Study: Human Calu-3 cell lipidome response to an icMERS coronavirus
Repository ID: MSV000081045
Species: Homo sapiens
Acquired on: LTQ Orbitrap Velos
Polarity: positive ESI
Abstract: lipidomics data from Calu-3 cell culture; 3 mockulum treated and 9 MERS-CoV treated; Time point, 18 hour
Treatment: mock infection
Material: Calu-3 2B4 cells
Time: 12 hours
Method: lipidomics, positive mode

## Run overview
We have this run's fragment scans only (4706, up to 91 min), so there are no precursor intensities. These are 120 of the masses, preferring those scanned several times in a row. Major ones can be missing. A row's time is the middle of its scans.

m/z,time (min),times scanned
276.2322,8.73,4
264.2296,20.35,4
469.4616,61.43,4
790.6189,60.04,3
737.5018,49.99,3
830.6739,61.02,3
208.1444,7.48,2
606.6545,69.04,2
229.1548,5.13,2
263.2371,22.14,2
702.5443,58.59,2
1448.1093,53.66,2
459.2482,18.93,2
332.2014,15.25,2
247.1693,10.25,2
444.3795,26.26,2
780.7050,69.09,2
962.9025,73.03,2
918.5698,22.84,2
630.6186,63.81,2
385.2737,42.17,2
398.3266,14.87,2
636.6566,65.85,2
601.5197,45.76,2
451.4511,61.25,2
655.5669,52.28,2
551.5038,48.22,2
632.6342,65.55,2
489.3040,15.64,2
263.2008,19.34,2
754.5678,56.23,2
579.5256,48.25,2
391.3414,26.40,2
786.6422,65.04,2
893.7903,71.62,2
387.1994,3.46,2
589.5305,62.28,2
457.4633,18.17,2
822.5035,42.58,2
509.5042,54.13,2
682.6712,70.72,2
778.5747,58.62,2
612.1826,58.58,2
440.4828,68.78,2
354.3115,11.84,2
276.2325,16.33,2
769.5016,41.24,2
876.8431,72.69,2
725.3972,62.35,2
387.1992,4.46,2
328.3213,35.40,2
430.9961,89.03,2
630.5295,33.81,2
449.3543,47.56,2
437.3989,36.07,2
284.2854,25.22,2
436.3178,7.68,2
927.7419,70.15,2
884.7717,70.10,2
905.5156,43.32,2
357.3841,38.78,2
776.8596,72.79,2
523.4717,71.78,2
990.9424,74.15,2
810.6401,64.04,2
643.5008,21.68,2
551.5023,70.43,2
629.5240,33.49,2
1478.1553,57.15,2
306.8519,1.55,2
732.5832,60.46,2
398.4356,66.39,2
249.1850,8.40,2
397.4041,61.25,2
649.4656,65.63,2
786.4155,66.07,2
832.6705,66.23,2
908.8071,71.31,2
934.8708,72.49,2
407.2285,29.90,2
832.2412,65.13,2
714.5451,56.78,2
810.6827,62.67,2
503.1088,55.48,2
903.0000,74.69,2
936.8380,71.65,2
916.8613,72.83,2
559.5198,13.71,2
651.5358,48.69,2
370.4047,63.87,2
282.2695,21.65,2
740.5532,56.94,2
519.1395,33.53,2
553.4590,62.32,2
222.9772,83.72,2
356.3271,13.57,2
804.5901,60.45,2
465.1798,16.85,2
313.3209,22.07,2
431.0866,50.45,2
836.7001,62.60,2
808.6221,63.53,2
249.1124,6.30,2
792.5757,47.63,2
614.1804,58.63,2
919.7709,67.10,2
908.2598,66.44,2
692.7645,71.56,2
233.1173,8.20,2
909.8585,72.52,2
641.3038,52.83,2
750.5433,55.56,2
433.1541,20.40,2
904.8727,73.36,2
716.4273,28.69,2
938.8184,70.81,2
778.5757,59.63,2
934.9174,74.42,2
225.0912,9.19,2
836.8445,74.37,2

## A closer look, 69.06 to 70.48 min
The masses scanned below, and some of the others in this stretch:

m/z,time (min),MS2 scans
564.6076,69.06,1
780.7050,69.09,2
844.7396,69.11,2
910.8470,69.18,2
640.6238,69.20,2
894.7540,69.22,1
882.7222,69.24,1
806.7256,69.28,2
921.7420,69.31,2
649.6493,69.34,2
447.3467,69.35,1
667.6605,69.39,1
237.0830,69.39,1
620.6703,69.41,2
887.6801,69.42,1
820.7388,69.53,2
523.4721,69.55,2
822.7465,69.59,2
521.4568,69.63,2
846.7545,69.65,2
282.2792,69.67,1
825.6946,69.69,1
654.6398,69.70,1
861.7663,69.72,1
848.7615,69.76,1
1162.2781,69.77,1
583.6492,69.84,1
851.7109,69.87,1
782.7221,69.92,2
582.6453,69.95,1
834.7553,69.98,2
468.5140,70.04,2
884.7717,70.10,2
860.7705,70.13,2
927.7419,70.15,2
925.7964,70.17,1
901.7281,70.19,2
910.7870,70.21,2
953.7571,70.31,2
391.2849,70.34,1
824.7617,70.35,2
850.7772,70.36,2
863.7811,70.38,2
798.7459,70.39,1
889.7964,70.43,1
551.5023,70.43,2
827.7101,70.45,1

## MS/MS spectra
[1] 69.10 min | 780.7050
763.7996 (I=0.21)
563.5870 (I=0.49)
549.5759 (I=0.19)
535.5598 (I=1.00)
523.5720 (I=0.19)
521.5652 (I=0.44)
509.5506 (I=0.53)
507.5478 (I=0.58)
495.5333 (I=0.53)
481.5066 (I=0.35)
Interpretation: The ion is C48H94NO6+. This scan alone may not settle the call.

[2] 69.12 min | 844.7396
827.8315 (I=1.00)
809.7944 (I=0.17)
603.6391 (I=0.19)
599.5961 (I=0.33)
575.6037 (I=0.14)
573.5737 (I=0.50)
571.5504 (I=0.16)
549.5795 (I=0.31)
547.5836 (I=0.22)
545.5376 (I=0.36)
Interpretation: Tentative composition C53H98NO6+.

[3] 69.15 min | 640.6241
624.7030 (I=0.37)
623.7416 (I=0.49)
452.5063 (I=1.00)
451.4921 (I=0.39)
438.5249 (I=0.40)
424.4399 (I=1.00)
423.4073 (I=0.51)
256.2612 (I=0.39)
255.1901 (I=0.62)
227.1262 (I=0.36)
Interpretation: Tentative composition C40H82NO4+. This scan alone may not settle the call.

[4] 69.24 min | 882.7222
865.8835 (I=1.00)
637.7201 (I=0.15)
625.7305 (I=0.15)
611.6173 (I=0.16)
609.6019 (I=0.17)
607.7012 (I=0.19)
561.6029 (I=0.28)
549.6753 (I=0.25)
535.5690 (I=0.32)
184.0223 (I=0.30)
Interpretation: Tentative composition C50H100NNaO7P+. The selected precursor is its M+2 isotope peak.

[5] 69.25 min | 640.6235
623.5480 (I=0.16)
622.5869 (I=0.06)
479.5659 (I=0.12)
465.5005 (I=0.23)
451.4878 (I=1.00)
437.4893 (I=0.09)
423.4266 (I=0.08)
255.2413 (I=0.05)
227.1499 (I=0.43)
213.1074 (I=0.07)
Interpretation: Tentative composition C40H82NO4+.
Annotated peaks:
  451.4878 = C31H63O+

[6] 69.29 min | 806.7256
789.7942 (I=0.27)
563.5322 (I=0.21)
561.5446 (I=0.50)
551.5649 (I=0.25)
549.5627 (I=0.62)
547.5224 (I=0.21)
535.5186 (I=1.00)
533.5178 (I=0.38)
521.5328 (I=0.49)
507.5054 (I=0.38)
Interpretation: The ion is C50H96NO6+. This scan alone may not settle the call.

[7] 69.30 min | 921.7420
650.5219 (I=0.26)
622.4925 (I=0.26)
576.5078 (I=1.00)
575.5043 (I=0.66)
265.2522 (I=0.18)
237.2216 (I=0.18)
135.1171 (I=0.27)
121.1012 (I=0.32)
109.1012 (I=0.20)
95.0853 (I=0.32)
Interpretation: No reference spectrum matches. No confident formula. Small ions: 135.1171 C10H15+, 121.1012 C9H13+, 109.1012 C8H13+, 95.0853 C7H11+.

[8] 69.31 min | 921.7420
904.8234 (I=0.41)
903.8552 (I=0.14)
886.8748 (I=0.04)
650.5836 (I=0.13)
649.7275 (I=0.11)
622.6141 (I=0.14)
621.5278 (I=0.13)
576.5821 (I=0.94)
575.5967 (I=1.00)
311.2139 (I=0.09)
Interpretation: Tentative composition C54H102N2O7P+. Another ion of the same compound would help confirm this.

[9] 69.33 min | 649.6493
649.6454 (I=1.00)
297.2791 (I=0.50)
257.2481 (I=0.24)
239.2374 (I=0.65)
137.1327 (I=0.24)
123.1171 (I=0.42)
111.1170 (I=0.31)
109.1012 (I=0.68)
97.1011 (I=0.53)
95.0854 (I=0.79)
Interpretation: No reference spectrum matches. Candidate ion formulas, none certain: C43H85O3+, score 0.87. Top candidate: [M+H]+ of C43H84O3. Assuming C43H85O3+: assigned ions: 297.2791 C19H37O2+, 257.2481 C16H33O2+, 239.2374 C16H31O+, 137.1327 C10H17+, 123.1171 C9H15+, 111.1170 C8H15+, 109.1012 C8H13+, 97.1011 C7H13+, 95.0854 C7H11+.

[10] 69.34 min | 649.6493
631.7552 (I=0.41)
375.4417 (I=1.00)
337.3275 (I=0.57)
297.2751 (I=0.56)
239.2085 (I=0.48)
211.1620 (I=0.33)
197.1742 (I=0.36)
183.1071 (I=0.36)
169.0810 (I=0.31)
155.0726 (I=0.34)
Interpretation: Tentative composition C43H85O3+. Another ion of the same compound would help confirm this. Much of the strong signal is not assigned to this ion.

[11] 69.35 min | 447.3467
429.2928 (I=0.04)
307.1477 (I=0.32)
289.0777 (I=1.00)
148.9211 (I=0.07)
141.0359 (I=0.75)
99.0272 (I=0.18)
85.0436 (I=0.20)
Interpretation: Tentative composition C28H47O4+. This scan alone may not settle the call. Much of the strong signal is not assigned to this ion.

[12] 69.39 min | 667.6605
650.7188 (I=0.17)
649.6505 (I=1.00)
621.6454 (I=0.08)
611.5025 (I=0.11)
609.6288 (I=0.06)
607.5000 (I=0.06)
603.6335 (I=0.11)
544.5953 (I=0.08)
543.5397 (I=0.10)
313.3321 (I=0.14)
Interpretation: Tentative composition C43H87O4+.
Annotated peaks:
  649.6505 = C43H85O3+ (loss of H2O)

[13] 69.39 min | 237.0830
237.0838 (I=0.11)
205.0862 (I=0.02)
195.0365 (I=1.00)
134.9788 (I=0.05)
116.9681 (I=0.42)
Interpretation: Likely inorganic or metal-containing ion.

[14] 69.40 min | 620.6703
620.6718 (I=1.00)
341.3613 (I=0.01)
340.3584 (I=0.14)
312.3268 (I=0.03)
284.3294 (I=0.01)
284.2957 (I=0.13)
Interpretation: Tentative composition C42H86NO+.
Annotated peaks:
  284.2957 = C18H38NO+
  312.3268 = C20H42NO+
  340.3584 = C22H46NO+
  620.6718 = C42H86NO+ precursor

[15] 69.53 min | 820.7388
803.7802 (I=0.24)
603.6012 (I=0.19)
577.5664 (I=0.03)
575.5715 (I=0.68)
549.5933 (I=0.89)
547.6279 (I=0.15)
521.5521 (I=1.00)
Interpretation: Tentative composition C51H98NO6+. This scan alone may not settle the call.

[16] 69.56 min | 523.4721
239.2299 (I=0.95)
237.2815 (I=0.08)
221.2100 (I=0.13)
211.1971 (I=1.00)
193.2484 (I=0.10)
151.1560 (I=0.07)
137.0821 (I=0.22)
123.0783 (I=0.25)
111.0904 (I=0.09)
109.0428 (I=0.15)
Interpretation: The ion is C33H63O4+. This scan alone may not settle the call.

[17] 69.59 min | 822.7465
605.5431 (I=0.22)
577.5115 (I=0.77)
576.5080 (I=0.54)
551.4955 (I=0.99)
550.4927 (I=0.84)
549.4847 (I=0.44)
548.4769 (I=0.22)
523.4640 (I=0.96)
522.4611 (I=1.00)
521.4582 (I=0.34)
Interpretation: Tentative composition C51H98NO6+. The selected precursor is its M+2 isotope peak.

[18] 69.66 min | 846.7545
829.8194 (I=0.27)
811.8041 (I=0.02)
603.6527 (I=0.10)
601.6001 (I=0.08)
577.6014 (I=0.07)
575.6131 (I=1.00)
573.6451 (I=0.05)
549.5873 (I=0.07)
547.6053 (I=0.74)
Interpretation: The ion is C53H100NO6+. Likely class: Glycerolipids. This scan alone may not settle the call.
Annotated peaks:
  575.6131 = C40H79O+

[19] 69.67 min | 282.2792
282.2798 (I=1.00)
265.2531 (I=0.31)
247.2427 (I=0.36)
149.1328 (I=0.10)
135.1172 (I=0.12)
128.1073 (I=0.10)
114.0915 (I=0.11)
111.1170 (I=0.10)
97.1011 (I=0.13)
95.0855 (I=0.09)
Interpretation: A weak lead: FA 18:1 amide, C18H35NO, [M+H]+.
Annotated peaks:
  95.0855 = C7H11+
  97.1011 = C7H13+
  111.1170 = C8H15+
  114.0915 = C6H12NO+
  128.1073 = C7H14NO+
  135.1172 = C10H15+
  149.1328 = C11H17+
  247.2427 = C18H31+ (loss of H2O + NH3)
  265.2531 = C18H33O+ (loss of NH3)
  282.2798 = C18H36NO+ precursor

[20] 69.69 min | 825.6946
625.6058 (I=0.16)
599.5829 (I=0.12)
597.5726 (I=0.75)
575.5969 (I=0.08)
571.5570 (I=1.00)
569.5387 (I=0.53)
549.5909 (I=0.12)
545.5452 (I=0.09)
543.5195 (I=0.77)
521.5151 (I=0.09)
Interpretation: Tentative composition C51H94NaO6+. This scan alone may not settle the call.

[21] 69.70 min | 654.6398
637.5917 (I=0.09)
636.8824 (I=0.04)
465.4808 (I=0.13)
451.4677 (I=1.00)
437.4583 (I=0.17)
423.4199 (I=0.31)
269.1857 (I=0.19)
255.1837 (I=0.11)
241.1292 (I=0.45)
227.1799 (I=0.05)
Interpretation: Tentative composition C41H84NO4+.

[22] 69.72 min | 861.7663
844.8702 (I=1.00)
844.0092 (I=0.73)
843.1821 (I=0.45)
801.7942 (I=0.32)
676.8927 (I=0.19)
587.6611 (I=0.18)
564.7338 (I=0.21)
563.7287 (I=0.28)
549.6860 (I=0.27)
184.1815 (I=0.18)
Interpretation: Tentative composition C53H101N2O6+. Another ion of the same compound would help confirm this.

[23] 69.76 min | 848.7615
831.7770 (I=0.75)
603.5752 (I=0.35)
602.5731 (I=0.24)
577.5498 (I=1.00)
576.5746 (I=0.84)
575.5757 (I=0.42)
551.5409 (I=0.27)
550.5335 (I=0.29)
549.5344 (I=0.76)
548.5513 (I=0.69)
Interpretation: Tentative composition C53H100NO6+. The selected precursor is its M+2 isotope peak.

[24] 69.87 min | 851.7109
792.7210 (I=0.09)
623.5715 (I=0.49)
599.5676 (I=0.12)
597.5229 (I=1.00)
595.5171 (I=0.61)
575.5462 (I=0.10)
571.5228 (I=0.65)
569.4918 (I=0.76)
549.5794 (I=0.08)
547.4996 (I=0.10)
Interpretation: C53H96NaO6+; most likely C53H96O6 as [M+Na]+. No structure assigned. Likely class: Glycerolipids. This scan alone may not settle the call.
Annotated peaks:
  597.5229 = C38H70NaO3+

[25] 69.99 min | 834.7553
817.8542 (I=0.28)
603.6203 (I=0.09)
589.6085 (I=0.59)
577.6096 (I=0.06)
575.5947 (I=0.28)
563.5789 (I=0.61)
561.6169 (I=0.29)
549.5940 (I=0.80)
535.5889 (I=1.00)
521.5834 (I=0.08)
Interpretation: Tentative composition C52H100NO6+.

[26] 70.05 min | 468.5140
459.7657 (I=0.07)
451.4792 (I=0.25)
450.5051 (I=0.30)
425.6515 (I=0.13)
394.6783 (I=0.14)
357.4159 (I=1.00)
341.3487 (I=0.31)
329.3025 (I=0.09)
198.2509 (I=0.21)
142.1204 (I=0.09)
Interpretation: The ion is C31H66NO+. This scan alone may not settle the call. Much of the strong signal is not assigned to this ion.

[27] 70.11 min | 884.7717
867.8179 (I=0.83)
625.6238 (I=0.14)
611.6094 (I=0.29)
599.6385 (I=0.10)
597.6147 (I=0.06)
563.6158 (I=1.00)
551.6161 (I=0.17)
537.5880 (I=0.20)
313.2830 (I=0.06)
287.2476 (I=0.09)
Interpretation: Tentative composition C56H102NO6+.

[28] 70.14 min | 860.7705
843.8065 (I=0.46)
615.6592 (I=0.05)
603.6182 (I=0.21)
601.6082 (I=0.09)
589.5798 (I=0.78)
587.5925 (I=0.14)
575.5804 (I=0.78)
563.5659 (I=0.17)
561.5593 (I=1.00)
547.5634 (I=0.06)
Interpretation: Tentative composition C54H102NO6+. This scan alone may not settle the call.

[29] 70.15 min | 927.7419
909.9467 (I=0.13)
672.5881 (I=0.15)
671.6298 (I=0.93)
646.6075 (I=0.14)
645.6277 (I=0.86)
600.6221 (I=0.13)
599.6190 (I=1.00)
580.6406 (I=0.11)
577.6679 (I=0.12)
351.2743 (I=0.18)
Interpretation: The ion is C59H100NaO6+. This scan alone may not settle the call.

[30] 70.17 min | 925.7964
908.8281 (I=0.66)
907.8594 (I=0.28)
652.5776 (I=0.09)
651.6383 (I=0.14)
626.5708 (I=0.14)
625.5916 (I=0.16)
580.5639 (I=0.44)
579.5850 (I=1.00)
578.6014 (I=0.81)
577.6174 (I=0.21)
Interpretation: Tentative composition C58H105N2O6+. Another ion of the same compound would help confirm this.
Annotated peaks:
  579.5850 = C37H75N2O2+
  625.5916 = C43H77O2+
  626.5708 = C38H76NO5+

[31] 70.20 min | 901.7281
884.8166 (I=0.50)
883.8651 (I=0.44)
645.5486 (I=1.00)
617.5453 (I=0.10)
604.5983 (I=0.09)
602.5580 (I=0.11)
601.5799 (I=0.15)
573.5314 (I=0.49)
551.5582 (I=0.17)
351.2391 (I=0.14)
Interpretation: Tentative composition C57H98NaO6+. This scan alone may not settle the call.

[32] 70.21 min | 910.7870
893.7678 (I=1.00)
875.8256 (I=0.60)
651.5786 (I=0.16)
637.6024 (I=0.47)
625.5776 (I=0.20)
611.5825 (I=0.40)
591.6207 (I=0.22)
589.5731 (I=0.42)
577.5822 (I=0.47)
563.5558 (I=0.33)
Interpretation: Tentative composition C58H104NO6+.

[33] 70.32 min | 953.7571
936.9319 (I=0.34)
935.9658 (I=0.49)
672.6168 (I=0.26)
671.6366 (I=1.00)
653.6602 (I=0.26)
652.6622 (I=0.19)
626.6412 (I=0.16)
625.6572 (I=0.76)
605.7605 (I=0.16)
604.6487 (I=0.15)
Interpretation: The ion is C61H102NaO6+. This scan alone may not settle the call.

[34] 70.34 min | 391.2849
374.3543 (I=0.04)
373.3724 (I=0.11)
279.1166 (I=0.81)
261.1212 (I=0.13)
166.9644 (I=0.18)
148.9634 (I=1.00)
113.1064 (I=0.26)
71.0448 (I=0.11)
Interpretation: Tentative composition C24H39O4+. This scan alone may not settle the call. Much of the strong signal is not assigned to this ion.

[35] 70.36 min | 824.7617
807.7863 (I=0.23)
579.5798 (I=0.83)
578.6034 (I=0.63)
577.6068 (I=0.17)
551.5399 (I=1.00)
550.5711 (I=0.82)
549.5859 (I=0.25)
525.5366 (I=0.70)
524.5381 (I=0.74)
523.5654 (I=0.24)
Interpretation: Tentative composition C51H100NO6+. The selected precursor is its M+2 isotope peak.

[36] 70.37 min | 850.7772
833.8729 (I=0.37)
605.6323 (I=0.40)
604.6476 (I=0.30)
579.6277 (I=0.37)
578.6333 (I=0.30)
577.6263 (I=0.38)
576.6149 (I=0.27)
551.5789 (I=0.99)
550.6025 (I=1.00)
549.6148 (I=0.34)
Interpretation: Tentative composition C53H102NO6+. The selected precursor is its M+2 isotope peak.

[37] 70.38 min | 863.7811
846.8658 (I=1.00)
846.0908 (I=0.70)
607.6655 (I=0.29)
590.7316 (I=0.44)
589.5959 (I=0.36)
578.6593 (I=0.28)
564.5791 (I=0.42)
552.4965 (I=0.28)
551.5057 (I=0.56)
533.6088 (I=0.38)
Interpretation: Tentative composition C53H103N2O6+. Another ion of the same compound would help confirm this.

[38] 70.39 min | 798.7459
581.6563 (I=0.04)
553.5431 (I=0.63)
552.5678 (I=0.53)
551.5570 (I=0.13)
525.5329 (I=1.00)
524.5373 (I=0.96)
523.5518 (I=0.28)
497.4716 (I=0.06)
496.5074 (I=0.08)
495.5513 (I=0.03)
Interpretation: Tentative composition C49H98NO6+. The selected precursor is its M+2 isotope peak.

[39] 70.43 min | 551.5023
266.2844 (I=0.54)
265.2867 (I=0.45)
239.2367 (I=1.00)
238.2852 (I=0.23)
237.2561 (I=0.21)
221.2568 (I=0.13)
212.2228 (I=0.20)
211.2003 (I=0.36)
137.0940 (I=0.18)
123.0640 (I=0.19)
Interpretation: Tentative composition C35H67O4+. This scan alone may not settle the call.

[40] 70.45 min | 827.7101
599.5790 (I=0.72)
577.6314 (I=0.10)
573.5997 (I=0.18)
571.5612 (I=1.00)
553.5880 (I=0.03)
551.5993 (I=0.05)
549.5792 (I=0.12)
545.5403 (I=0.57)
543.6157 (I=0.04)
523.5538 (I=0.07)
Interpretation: The ion is C51H96NaO6+. This scan alone may not settle the call.

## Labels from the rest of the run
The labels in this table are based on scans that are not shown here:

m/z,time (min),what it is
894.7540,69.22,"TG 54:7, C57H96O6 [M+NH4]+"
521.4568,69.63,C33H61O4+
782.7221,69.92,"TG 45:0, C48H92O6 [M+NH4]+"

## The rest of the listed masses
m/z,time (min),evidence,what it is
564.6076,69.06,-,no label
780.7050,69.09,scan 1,probably C48H94NO6+
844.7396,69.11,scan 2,tentatively C53H98NO6+
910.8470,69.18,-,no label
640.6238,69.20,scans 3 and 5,tentatively C40H82NO4+
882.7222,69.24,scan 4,perhaps an isotope peak of C50H100NNaO7P+
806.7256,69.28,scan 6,probably C50H96NO6+
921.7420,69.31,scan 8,tentatively C54H102N2O7P+
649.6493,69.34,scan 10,tentatively C43H85O3+ (the spectrum may be mixed)
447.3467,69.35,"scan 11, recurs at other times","tentatively C28H47O4+ (the spectrum may be mixed) (perhaps background, or a peak's tail)"
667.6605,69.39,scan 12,tentatively C43H87O4+
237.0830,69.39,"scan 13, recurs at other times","probably an inorganic or metal-containing ion (perhaps background, or a peak's tail)"
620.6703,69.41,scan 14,tentatively C42H86NO+
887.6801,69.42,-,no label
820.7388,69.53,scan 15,tentatively C51H98NO6+
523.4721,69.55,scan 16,probably C33H63O4+
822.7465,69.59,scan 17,perhaps an isotope peak of C51H98NO6+
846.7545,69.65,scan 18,probably C53H100NO6+
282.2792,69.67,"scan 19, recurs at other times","tentatively FA 18:1 amide, C18H35NO [M+H]+, usually a lab contaminant (perhaps background, or a peak's tail)"
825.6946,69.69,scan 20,tentatively C51H94NaO6+
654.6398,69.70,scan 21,tentatively C41H84NO4+
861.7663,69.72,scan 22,tentatively C53H101N2O6+
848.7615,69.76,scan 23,perhaps an isotope peak of C53H100NO6+
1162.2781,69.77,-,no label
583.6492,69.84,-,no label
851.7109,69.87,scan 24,probably C53H96O6 [M+Na]+
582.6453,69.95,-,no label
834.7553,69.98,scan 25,tentatively C52H100NO6+
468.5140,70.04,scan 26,probably C31H66NO+ (the spectrum may be mixed)
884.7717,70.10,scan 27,tentatively C56H102NO6+
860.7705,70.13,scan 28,tentatively C54H102NO6+
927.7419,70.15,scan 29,probably C59H100NaO6+
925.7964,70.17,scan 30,tentatively C58H105N2O6+
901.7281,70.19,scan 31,tentatively C57H98NaO6+
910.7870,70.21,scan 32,tentatively C58H104NO6+
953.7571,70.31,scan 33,probably C61H102NaO6+
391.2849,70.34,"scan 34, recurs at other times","tentatively C24H39O4+ (the spectrum may be mixed) (perhaps background, or a peak's tail)"
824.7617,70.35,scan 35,perhaps an isotope peak of C51H100NO6+
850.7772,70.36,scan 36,perhaps an isotope peak of C53H102NO6+
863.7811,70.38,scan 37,tentatively C53H103N2O6+
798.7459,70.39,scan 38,perhaps an isotope peak of C49H98NO6+
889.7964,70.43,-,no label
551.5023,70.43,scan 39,tentatively C35H67O4+
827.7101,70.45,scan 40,probably C51H96NaO6+